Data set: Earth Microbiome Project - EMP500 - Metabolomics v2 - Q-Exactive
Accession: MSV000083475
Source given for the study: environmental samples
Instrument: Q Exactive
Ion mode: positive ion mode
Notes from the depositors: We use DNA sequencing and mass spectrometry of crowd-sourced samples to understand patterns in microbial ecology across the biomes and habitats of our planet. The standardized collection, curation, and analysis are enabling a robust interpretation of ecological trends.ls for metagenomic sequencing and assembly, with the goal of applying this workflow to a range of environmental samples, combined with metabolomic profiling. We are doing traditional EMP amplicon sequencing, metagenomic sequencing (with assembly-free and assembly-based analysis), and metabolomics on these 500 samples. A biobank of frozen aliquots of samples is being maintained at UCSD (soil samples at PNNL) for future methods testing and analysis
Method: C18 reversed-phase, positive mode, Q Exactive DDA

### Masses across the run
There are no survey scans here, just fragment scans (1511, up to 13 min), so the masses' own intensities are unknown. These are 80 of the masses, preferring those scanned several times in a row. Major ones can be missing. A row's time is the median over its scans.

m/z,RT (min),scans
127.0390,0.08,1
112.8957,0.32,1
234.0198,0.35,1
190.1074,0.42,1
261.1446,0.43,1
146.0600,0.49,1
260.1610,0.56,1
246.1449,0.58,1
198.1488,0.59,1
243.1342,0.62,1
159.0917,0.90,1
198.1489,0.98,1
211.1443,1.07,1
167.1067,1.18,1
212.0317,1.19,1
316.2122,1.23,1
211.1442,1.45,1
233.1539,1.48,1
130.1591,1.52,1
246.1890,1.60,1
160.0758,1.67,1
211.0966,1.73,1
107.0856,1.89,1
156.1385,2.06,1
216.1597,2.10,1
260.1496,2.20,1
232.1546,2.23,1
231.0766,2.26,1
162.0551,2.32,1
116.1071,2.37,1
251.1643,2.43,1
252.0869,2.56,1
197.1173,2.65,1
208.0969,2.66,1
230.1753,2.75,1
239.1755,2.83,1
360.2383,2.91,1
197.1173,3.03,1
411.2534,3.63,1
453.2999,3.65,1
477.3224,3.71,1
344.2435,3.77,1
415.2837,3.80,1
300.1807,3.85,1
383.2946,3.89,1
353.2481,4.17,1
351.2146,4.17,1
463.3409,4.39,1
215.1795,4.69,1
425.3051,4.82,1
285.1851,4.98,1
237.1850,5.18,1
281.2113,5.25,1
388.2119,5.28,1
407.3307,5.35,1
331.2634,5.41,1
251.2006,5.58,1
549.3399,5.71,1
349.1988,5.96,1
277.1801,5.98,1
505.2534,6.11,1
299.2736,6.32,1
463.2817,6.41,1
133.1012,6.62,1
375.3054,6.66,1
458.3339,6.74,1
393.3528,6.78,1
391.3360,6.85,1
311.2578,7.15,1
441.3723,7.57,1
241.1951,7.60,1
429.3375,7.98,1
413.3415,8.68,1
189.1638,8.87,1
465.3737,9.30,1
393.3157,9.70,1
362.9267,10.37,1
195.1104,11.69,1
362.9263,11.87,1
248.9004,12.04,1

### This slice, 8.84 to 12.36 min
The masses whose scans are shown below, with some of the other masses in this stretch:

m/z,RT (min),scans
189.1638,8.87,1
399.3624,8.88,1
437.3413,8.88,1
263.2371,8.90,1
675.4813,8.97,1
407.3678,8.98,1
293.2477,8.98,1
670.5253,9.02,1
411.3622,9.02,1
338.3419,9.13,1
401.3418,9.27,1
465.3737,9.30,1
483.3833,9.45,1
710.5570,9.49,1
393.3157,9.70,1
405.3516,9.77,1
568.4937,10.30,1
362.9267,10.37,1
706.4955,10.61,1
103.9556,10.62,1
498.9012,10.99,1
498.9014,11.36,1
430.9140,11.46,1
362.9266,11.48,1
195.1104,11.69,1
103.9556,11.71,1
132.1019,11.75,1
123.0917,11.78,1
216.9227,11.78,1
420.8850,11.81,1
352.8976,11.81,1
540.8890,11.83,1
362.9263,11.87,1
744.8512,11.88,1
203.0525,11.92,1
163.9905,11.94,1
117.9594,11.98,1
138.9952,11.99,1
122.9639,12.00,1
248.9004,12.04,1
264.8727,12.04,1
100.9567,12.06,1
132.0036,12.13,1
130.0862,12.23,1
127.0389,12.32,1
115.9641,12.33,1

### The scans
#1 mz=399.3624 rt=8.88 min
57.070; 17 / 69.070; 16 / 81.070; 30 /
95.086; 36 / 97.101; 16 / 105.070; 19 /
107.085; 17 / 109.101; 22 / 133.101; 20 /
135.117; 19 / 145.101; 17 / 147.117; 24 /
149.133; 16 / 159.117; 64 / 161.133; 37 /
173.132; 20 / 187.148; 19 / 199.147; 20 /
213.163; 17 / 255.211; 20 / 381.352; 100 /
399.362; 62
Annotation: The ion is C28H47O+. (p = 1.00).
Chance of each structure: ergosta-5,7-dien-3betabeta-ol, CC(C)C(C)CCC(C)C1CCC2C3=CC=C4CC(O)CCC4(C)C3CCC21C as [M+H]+: 0.09; CC(C)C(C)CCC(C)C1CCC2C3C(O)C(O)C4CC(O)CCC4(C)C3CCC12C as [M+H-2H2O]+ (in silico): 0.03; not listed: 0.88
Annotated peaks: 57.070 = C4H9+; 69.070 = C5H9+; 81.070 = C6H9+; 95.086 = C7H11+; 97.101 = C7H13+; 105.070 = C8H9+; 107.085 = C8H11+; 109.101 = C8H13+; 173.132 = C13H17+; 187.148 = C14H19+; 199.147 = C15H19+; 213.163 = C16H21+; 255.211 = C19H27+; 381.352 = C28H45+; 399.362 = C28H47O+ (precursor)

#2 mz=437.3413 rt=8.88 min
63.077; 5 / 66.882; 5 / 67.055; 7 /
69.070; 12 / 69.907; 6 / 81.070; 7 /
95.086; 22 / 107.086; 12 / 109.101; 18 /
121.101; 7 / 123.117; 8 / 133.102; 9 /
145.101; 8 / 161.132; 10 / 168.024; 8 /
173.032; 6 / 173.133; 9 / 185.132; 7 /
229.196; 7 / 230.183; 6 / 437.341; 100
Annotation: The ion is C30H45O2+. (p = 0.99). Class: Prenol lipids.
Chance of each structure for C30H46O3 [M+H-H2O]+: 3-epidehydrotrametenolic acid, CC(C)=CCCC(C(=O)O)C1CCC2(C)C3=CCC4C(C)(CCC(O)C4(C)C)C3=CCC12C: 0.10; Ganoderic Acid Y, CC(=CCCC(C)C1CCC2(C)C3=CCC4C(C)(CCC(O)C4(C)C)C3=CCC12C)C(=O)O: 0.06; not listed: 0.84
Annotated peaks: 67.055 = C5H7+; 69.070 = C5H9+; 81.070 = C6H9+; 95.086 = C7H11+; 107.086 = C8H11+; 109.101 = C8H13+; 173.133 = C13H17+; 185.132 = C14H17+; 229.196 = C17H25+; 437.341 = C30H45O2+ (precursor)

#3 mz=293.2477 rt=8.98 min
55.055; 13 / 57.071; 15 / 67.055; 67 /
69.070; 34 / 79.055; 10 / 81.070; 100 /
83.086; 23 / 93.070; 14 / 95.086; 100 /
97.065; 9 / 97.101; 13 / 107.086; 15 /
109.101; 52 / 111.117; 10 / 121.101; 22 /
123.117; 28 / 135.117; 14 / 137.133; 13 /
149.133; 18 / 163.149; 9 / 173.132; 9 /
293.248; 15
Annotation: The ion is C19H33O2+. (p = 1.00).
Annotated peaks: 55.055 = C4H7+; 57.071 = C4H9+; 67.055 = C5H7+; 69.070 = C5H9+; 79.055 = C6H7+; 81.070 = C6H9+; 83.086 = C6H11+; 93.070 = C7H9+; 95.086 = C7H11+; 97.065 = C6H9O+; 97.101 = C7H13+; 107.086 = C8H11+; 109.101 = C8H13+; 111.117 = C8H15+; 137.133 = C10H17+; 163.149 = C12H19+; 293.248 = C19H33O2+ (precursor)

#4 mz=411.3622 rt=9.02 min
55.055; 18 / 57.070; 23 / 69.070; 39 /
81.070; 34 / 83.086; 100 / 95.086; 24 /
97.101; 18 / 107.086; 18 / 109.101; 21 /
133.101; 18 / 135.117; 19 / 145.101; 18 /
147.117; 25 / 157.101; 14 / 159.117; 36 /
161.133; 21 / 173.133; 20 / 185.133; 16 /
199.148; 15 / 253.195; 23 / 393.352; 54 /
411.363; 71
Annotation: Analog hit: 7alpha-Hydroxycholesterol | CC(C)CCCC(C)C1CCC2C3C(O)C=C4CC(O)CCC4(C)C3CCC12C | [M+H-H2O]+ | delta +26.0157 | +C2H2. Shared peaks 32, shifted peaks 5. Ion formula C29H47O+. Reads as C2H2 more (two carbons and a double bond). The scaffold is a hypothesis.
Annotated peaks: 55.055 = C4H7+; 57.070 = C4H9+; 69.070 = C5H9+; 81.070 = C6H9+; 83.086 = C6H11+; 95.086 = C7H11+; 97.101 = C7H13+; 107.086 = C8H11+; 109.101 = C8H13+; 157.101 = C12H13+; 173.133 = C13H17+; 185.133 = C14H17+; 199.148 = C15H19+; 253.195 = C19H25+; 393.352 = C29H45+; 411.363 = C29H47O+ (precursor)

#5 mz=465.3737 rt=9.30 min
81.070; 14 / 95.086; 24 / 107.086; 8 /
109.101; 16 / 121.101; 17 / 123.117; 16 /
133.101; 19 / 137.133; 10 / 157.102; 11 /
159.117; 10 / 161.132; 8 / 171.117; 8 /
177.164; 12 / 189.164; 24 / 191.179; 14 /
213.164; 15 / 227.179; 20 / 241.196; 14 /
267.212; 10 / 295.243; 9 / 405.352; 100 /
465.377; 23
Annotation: The ion is C32H49O2+. (p = 0.99).
Annotated peaks: 81.070 = C6H9+; 95.086 = C7H11+; 107.086 = C8H11+; 109.101 = C8H13+; 137.133 = C10H17+; 157.102 = C12H13+; 171.117 = C13H15+; 177.164 = C13H21+; 189.164 = C14H21+; 191.179 = C14H23+; 213.164 = C16H21+; 227.179 = C17H23+; 241.196 = C18H25+; 267.212 = C20H27+; 295.243 = C22H31+; 405.352 = C30H45+; 465.377 = C32H49O2+ (precursor)

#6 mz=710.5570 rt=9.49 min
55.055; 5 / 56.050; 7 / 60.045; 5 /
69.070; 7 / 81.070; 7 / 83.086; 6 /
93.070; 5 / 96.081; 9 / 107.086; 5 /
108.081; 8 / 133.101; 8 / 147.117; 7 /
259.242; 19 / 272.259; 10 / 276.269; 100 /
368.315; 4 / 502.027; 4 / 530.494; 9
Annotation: The ion is C41H76NO8+. (p = 1.00). Class: Sphingolipids.
Annotated peaks: 55.055 = C4H7+; 56.050 = C3H6N+; 60.045 = C2H6NO+; 69.070 = C5H9+; 81.070 = C6H9+; 83.086 = C6H11+; 93.070 = C7H9+; 96.081 = C6H10N+; 107.086 = C8H11+; 108.081 = C7H10N+; 259.242 = C19H31+; 272.259 = C16H34NO2+; 276.269 = C19H34N+; 368.315 = C22H42NO3+; 530.494 = C35H64NO2+

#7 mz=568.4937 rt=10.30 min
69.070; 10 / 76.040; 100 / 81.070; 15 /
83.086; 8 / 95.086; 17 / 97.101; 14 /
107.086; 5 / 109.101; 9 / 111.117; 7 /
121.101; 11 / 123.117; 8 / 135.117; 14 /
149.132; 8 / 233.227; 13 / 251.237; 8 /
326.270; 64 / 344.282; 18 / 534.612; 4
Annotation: C34H66NO5+; most likely C34H65NO5 as [M+H]+. No structure assigned. (p = 0.99). Class: Carboxylic acids and derivatives.
Chance of each structure for C34H65NO5 [M+H]+: CC(C)CCCCCCCCCCCC(=O)OC(CCCCCCCCCCCC(C)C)CC(=O)NCC(=O)O: 0.48; not listed: 0.52
Annotated peaks: 69.070 = C5H9+; 76.040 = C2H6NO2+; 81.070 = C6H9+; 83.086 = C6H11+; 95.086 = C7H11+; 97.101 = C7H13+; 107.086 = C8H11+; 109.101 = C8H13+; 111.117 = C8H15+; 233.227 = C17H29+; 251.237 = C17H31O+; 326.270 = C19H36NO3+

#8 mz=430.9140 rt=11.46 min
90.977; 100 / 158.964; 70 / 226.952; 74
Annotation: Likely salt cluster ion. (p = 0.84)

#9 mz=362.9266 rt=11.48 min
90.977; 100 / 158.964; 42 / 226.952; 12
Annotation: Likely salt cluster ion. (p = 0.94)

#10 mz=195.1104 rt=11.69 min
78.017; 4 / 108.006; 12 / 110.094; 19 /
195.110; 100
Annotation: C8H16N2NaO2+; most likely C8H16N2O2 as [M+Na]+. No structure assigned. (p = 0.82).
Annotated peaks: 108.006 = C3H3NNaO2+; 110.094 = C5H13NNa+; 195.110 = C8H16N2NaO2+ (precursor)

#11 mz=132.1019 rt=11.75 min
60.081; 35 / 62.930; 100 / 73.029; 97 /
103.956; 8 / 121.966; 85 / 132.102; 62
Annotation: C6H14NO2+; most likely C6H14NO2 as [M]+. No structure assigned.

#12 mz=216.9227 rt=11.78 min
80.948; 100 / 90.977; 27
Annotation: Reads as salt cluster ion (C2H2O4ClNa4+). (p = 0.97)

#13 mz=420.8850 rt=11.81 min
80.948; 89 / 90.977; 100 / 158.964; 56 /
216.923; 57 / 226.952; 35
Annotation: Likely inorganic or metal-containing ion. (p = 0.80)

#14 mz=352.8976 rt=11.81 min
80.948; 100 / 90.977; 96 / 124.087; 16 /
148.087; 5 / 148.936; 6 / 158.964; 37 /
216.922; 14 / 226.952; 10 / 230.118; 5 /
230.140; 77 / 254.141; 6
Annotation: Likely inorganic or metal-containing ion. (p = 0.80)

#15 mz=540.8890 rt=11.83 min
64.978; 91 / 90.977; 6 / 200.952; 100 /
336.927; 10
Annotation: Likely inorganic or metal-containing ion. (p = 0.80)

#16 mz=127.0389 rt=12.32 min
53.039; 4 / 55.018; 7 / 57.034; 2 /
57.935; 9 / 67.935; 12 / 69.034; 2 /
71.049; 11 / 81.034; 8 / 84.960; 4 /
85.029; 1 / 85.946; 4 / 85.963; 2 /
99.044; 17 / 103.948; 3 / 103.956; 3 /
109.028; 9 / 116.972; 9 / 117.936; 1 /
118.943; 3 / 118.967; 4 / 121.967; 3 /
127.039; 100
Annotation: The ion is C6H7O3+. (p = 1.00). Class: Pyrans.
Annotated peaks: 53.039 = C4H5+; 55.018 = C3H3O+; 57.034 = C3H5O+; 69.034 = C4H5O+; 71.049 = C4H7O+; 81.034 = C5H5O+; 85.029 = C4H5O2+; 99.044 = C5H7O2+; 109.028 = C6H5O2+; 127.039 = C6H7O3+ (precursor)

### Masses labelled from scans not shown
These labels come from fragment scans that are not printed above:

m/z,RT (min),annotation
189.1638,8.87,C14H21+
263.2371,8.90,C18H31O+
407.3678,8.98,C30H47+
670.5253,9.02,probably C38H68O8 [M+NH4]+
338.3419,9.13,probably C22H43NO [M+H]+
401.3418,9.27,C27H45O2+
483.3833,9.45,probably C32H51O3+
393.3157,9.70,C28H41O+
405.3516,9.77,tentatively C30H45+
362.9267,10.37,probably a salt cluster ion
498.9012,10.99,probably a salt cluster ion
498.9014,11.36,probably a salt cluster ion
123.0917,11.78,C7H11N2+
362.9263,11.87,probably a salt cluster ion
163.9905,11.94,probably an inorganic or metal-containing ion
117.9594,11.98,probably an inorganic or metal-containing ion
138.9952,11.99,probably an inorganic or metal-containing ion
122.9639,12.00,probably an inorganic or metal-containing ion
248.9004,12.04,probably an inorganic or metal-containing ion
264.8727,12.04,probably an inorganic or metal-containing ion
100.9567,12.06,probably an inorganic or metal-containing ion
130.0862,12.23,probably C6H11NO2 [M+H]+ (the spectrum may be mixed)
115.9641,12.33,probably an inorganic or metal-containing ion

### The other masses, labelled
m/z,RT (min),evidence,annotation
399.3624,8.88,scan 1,C28H47O+
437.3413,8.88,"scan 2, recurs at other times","C30H45O2+ (perhaps background, or a peak's tail)"
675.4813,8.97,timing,probably [M+Na]+ of the molecule that gives 670.5253 (C38H68O8)
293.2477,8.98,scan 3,C19H33O2+
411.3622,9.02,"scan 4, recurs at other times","C29H47O+ (perhaps background, or a peak's tail)"
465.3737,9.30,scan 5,C32H49O2+
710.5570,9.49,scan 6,C41H76NO8+
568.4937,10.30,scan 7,probably C34H65NO5 [M+H]+
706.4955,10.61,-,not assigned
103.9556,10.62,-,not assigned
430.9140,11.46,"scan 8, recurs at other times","probably a salt cluster ion (perhaps background, or a peak's tail)"
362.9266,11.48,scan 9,probably a salt cluster ion
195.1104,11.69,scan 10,probably C8H16N2O2 [M+Na]+
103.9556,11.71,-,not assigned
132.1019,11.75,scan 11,probably C6H14NO2 [M]+
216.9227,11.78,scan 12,probably a salt cluster ion
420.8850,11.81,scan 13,probably an inorganic or metal-containing ion
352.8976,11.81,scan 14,probably an inorganic or metal-containing ion
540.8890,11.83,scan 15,probably an inorganic or metal-containing ion
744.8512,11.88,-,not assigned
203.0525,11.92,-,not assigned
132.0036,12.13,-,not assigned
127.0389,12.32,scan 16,C6H7O3+

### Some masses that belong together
- At 9.02 min, 2 masses probably come from one molecule, C38H68O8: 670.5253 [M+NH4]+ and 675.4813 [M+Na]+.